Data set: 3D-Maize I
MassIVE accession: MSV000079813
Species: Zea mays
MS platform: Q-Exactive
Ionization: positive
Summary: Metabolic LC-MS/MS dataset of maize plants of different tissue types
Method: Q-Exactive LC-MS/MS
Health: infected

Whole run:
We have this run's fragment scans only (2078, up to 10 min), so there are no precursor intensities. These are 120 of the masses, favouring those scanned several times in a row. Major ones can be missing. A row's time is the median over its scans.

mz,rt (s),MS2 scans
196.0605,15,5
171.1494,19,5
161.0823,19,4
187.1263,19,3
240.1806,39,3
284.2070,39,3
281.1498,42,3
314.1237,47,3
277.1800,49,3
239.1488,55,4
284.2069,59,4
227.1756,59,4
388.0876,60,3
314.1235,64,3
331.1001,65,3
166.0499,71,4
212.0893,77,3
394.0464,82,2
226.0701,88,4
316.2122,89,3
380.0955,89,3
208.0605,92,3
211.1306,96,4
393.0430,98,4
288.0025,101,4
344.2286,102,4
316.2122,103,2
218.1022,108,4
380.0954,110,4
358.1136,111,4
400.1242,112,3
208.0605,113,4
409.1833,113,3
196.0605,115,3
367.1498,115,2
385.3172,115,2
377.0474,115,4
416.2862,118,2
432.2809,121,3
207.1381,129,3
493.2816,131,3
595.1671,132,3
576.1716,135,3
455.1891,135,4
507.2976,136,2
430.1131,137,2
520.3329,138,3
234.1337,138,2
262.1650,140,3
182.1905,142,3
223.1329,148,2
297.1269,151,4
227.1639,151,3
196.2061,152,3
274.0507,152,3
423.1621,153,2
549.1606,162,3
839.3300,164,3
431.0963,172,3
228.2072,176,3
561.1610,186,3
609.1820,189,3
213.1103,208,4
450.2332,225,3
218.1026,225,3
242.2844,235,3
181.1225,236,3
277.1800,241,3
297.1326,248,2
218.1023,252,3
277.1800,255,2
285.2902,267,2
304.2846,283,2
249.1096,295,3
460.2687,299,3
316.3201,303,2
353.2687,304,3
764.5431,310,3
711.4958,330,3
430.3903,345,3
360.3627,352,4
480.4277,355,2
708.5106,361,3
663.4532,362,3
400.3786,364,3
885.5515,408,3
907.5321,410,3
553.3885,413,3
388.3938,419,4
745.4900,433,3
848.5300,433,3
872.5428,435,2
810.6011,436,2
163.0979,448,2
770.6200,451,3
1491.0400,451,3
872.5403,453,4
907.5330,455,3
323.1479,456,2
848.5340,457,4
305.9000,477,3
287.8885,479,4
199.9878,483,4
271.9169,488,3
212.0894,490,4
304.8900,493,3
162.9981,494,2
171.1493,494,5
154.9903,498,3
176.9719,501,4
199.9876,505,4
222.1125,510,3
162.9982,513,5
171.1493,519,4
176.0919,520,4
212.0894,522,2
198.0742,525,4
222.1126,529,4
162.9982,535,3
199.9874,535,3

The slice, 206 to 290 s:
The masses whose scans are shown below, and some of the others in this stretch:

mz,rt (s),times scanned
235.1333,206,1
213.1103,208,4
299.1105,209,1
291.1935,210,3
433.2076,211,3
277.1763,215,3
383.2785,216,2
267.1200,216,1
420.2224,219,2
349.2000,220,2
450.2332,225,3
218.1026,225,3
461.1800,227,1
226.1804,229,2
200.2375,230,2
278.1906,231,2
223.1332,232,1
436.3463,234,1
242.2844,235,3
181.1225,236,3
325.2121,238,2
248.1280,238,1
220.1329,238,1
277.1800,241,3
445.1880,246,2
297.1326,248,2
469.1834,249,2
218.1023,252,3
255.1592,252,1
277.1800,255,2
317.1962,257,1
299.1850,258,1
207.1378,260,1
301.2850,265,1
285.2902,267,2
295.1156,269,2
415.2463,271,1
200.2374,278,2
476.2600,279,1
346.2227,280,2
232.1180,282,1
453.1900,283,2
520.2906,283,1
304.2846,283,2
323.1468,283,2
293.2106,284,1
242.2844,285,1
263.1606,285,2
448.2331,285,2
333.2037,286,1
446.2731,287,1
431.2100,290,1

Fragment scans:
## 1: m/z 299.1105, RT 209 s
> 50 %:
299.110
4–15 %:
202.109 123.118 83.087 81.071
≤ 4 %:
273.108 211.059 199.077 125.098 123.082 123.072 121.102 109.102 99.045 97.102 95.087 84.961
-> Fragments with one fitting formula: 123.082 C8H11O+, 109.102 C8H13+, 97.102 C7H13+. No formula scored well. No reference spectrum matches.

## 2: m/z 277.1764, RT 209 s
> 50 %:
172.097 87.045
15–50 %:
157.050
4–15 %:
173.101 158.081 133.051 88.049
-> Ion formula probably C12H25N2O5+.
Assigned peaks:
  172.097: C8H14NO3+
  158.081: C7H12NO3+
  87.045: C4H7O2+

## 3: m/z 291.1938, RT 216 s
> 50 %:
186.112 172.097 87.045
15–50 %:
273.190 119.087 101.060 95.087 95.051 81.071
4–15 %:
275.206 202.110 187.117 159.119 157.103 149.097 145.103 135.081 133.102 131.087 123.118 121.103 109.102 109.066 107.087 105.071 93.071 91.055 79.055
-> Ion formula probably C18H27O3+. Some main peaks are unassigned, so the spectrum may be mixed.

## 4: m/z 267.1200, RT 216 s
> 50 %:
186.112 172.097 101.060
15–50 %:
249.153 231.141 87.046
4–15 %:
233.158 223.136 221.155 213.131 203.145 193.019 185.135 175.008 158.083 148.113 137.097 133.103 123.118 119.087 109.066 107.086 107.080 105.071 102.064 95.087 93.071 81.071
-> Fragments with one fitting formula: 137.097 C9H13O+, 109.066 C7H9O+, 107.086 C8H11+, 105.071 C8H9+, 101.060 C5H9O2+, 81.071 C6H9+. No formula scored well. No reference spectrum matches.

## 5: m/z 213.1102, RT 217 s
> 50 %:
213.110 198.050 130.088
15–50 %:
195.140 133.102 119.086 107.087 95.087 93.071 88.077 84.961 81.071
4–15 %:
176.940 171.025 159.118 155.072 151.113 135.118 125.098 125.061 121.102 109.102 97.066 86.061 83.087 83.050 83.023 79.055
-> No formula scored well. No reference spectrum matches.

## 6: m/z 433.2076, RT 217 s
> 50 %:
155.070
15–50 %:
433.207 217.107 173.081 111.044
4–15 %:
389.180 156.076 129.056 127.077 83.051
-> [M+H]+ of C20H32O10; best candidate, uncertain: 1,4,7,14,17,20-hexaoxacyclohexacosane-8,13,21,26-tetrone, O=C1CCCCC(=O)OCCOCCOC(=O)CCCCC(=O)OCCOCCO1.
Assigned peaks:
  433.207: C20H33O10+ precursor
  389.180: C18H29O9+
  217.107: C10H17O5+
  173.081: C8H13O4+
  155.070: C8H11O3+
  111.044: C6H7O2+
Possible structures for C20H32O10 [M+H]+ (probability):
  1,4,7,14,17,20-hexaoxacyclohexacosane-8,13,21,26-tetrone, O=C1CCCCC(=O)OCCOCCOC(=O)CCCCC(=O)OCCOCCO1 67%
  none of these 33%

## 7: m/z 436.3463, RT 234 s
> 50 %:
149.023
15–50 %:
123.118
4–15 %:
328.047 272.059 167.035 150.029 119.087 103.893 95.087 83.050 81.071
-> Fragments with one fitting formula: 119.087 C9H11+. Ranked ion formulas (unconfirmed): C23H50NO4S+ 0.17. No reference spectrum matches.

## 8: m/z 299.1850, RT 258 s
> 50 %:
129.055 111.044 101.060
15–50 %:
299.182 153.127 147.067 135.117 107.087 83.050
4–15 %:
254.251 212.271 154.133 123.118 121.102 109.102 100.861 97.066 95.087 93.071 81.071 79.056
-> Ion formula C16H27O5+; adduct and structure open.
Assigned peaks:
  153.127: C10H17O+
  135.117: C10H15+
  129.055: C6H9O3+
  123.118: C9H15+
  121.102: C9H13+
  111.044: C6H7O2+
  109.102: C8H13+
  101.060: C5H9O2+
  97.066: C6H9O+
  95.087: C7H11+
  93.071: C7H9+
  81.071: C6H9+

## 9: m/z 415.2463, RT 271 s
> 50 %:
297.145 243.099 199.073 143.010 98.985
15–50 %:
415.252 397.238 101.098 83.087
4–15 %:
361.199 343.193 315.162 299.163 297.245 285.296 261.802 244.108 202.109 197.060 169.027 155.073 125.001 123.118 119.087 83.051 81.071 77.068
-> [M+H]+ of C18H39O8P; best candidate, uncertain: bis(2-butoxyethyl) 2-(3-hydroxybutoxy)ethyl phosphate, CCCCOCCOP(=O)(OCCOCCCC)OCCOCCC(C)O.
Assigned peaks:
  361.199: C14H34O8P+
  299.163: C12H28O6P+
  243.099: C8H20O6P+
  199.073: C6H16O5P+
  169.027: C4H10O5P+
  143.010: C2H8O5P+
  125.001: C2H6O4P+
  123.118: C9H15+
  98.985: H4O4P+
  81.071: C6H9+
Possible structures for C18H39O8P [M+H]+ (probability):
  bis(2-butoxyethyl) 2-(3-hydroxybutoxy)ethyl phosphate, CCCCOCCOP(=O)(OCCOCCCC)OCCOCCC(C)O 57%
  bis(2-butoxyethyl) 2-(4-hydroxybutoxy)ethyl phosphate, CCCCOCCOP(=O)(OCCOCCCC)OCCOCCCCO 10%
  bis(2-butoxyethyl) 2-(1-hydroxybutoxy)ethyl phosphate, CCCCOCCOP(=O)(OCCOCCCC)OCCOC(O)CCC 5%
  bis(2-butoxyethyl) 2-(2-hydroxybutoxy)ethyl phosphate, CCCCOCCOP(=O)(OCCOCCCC)OCCOCC(O)CC (in silico) 4%
  none of these 24%

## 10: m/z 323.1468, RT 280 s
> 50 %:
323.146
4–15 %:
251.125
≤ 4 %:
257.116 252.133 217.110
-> Ion formula probably C15H24NaO6+. This scan alone may not settle the call.
Assigned peaks:
  323.146: C15H24NaO6+ precursor
  251.125: C12H20NaO4+

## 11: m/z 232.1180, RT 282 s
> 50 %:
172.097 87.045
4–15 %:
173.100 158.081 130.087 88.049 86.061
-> [M+H]+ of C10H17NO5; best candidate, uncertain: 2-[acetyl(2-acetyloxyethyl)amino]ethyl acetate, CC(=O)OCCN(CCOC(C)=O)C(C)=O.
Assigned peaks:
  172.097: C8H14NO3+
  158.081: C7H12NO3+
  130.087: C6H12NO2+
  87.045: C4H7O2+
  86.061: C4H8NO+
Possible structures for C10H17NO5 [M+H]+ (probability):
  2-[acetyl(2-acetyloxyethyl)amino]ethyl acetate, CC(=O)OCCN(CCOC(C)=O)C(C)=O 52%
  none of these 48%

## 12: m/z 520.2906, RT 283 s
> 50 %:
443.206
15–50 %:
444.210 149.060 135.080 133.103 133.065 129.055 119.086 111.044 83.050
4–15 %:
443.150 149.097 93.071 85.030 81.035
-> Likely formula C28H38O8 ([M+NH4]+, ion C28H42NO8+).
Assigned peaks:
  443.206: C25H31O7+
  149.097: C10H13O+
  149.060: C9H9O2+
  135.080: C9H11O+
  133.065: C9H9O+
  129.055: C6H9O3+
  119.086: C9H11+
  111.044: C6H7O2+
  93.071: C7H9+
  81.035: C5H5O+

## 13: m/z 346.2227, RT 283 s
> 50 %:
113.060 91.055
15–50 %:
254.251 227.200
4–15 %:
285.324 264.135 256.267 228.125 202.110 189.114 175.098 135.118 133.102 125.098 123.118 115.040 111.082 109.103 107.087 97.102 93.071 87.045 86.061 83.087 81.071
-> Ion formula probably C17H32NO6+.
Assigned peaks:
  227.200: C14H27O2+
  135.118: C10H15+
  133.102: C10H13+
  123.118: C9H15+
  115.040: C5H7O3+
  113.060: C6H9O2+
  93.071: C7H9+
  91.055: C7H7+
  87.045: C4H7O2+
  83.087: C6H11+
Possible structures for C17H28O6 [M+NH4]+ (probability):
  C=C(C)C(=O)OCCOC(=O)CCCCCCCCCC(=O)O 7%
  OCCOCCOCCOCCOCCOCc1ccccc1 4%
  none of these 89%

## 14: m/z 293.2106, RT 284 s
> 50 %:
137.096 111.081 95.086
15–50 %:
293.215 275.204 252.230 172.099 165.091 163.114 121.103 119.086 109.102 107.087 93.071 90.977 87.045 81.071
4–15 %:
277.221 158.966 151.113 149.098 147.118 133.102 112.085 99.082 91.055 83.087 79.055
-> Ion formula C18H29O3+; adduct and structure open. This scan alone may not settle the call.
Assigned peaks:
  293.215: C18H29O3+ precursor
  165.091: C10H13O2+
  137.096: C9H13O+
  133.102: C10H13+
  119.086: C9H11+
  111.081: C7H11O+
  109.102: C8H13+
  95.086: C7H11+
  91.055: C7H7+
  83.087: C6H11+

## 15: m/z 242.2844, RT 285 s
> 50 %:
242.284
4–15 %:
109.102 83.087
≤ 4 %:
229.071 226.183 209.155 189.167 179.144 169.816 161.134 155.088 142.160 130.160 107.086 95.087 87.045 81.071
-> Ion formula C16H36N+; adduct and structure open.

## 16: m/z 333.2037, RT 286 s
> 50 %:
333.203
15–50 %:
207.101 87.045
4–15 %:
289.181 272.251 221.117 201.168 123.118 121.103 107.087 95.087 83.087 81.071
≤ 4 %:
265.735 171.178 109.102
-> Ion formula probably C18H30NaO4+. This scan alone may not settle the call.
Assigned peaks:
  333.203: C18H30NaO4+ precursor
  221.117: C13H17O3+
  207.101: C12H15O3+
  123.118: C9H15+
  121.103: C9H13+
  109.102: C8H13+
  107.087: C8H11+
  83.087: C6H11+
  81.071: C6H9+

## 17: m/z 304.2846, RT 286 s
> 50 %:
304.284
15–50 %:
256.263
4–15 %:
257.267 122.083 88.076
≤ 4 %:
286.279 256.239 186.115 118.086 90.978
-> [M+H]+ of C17H37NO3; a weak lead is N,N-bis(2-hydroxyethyl)tridecan-1-amine oxide, CCCCCCCCCCCCC[N+]([O-])(CCO)CCO or something close to it. Class: Organonitrogen compounds.
Assigned peaks:
  304.284: C17H38NO3+ precursor
  256.263: C16H34NO+
  118.086: C5H12NO2+
  88.076: C4H10NO+

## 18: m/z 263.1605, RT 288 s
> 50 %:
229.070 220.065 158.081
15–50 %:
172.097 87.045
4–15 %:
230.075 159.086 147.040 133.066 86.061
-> Ion formula probably C11H23N2O5+. This scan alone may not settle the call.
Assigned peaks:
  172.097: C8H14NO3+
  158.081: C7H12NO3+
  147.040: C4H7N2O4+
  133.066: C9H9O+
  87.045: C4H7O2+
  86.061: C4H8NO+

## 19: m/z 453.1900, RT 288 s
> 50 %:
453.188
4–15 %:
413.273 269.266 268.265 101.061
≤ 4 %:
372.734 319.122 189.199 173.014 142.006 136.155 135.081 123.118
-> Ion formula probably C24H30NaO7+. This scan alone may not settle the call.

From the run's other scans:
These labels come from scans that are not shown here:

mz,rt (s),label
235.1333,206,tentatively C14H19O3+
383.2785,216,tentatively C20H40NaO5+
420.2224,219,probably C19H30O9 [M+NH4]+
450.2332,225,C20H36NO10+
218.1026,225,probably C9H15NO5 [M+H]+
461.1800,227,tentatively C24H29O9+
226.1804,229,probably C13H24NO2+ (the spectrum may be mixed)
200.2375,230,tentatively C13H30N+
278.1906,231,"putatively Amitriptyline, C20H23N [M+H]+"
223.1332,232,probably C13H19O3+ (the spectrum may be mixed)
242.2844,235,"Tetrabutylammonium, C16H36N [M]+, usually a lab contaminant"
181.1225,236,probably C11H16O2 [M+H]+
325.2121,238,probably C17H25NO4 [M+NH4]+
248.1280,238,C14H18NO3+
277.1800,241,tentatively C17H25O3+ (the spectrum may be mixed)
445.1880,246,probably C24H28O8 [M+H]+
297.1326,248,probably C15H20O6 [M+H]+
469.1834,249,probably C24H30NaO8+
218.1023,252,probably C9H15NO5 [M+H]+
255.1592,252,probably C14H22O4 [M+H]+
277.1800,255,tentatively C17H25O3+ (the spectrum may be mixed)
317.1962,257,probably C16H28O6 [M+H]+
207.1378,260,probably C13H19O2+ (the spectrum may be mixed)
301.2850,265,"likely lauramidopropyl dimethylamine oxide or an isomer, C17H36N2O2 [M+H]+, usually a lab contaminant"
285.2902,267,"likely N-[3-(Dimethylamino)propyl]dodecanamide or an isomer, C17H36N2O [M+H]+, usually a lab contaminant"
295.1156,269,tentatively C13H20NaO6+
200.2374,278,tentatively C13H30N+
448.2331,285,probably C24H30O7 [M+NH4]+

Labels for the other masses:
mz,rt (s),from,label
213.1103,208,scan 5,unknown
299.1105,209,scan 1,unknown
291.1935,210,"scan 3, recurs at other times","tentatively C18H27O3+ (the spectrum may be mixed) (perhaps background, or a peak's tail)"
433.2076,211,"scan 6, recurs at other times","tentatively 1,4,7,14,17,20-hexaoxacyclohexacosane-8,13,21,26-tetrone, C20H32O10 [M+H]+, usually a lab contaminant (perhaps background, or a peak's tail)"
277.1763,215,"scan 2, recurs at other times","tentatively C12H25N2O5+ (perhaps background, or a peak's tail)"
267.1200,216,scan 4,unknown
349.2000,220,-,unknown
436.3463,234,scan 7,unknown
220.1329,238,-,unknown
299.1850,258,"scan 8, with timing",probably [M+H-H2O]+ of the molecule that gives 317.1962 (C16H28O6)
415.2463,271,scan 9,"tentatively bis(2-butoxyethyl) 2-(3-hydroxybutoxy)ethyl phosphate, C18H39O8P [M+H]+, usually a lab contaminant"
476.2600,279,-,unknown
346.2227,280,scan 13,tentatively C17H32NO6+
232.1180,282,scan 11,"tentatively 2-[acetyl(2-acetyloxyethyl)amino]ethyl acetate, C10H17NO5 [M+H]+, usually a lab contaminant"
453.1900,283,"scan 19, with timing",probably [M+Na]+ of the molecule that gives 448.2331 (C24H30O7)
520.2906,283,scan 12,probably C28H38O8 [M+NH4]+
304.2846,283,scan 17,"tentatively N,N-bis(2-hydroxyethyl)tridecan-1-amine oxide or an isomer, C17H37NO3 [M+H]+, usually a lab contaminant"
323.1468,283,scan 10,tentatively C15H24NaO6+
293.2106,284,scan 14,probably C18H29O3+
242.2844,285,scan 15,probably C16H36N+
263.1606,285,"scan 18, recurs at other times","tentatively C11H23N2O5+ (perhaps background, or a peak's tail)"
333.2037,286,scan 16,tentatively C18H30NaO4+
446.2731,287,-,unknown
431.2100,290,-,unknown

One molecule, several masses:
- At 257 s, 2 masses probably come from one molecule, C16H28O6: 317.1962 [M+H]+ and 299.1850 [M+H-H2O]+.
- At 285 s, 2 masses probably come from one molecule, C24H30O7: 448.2331 [M+NH4]+ and 453.1900 [M+Na]+.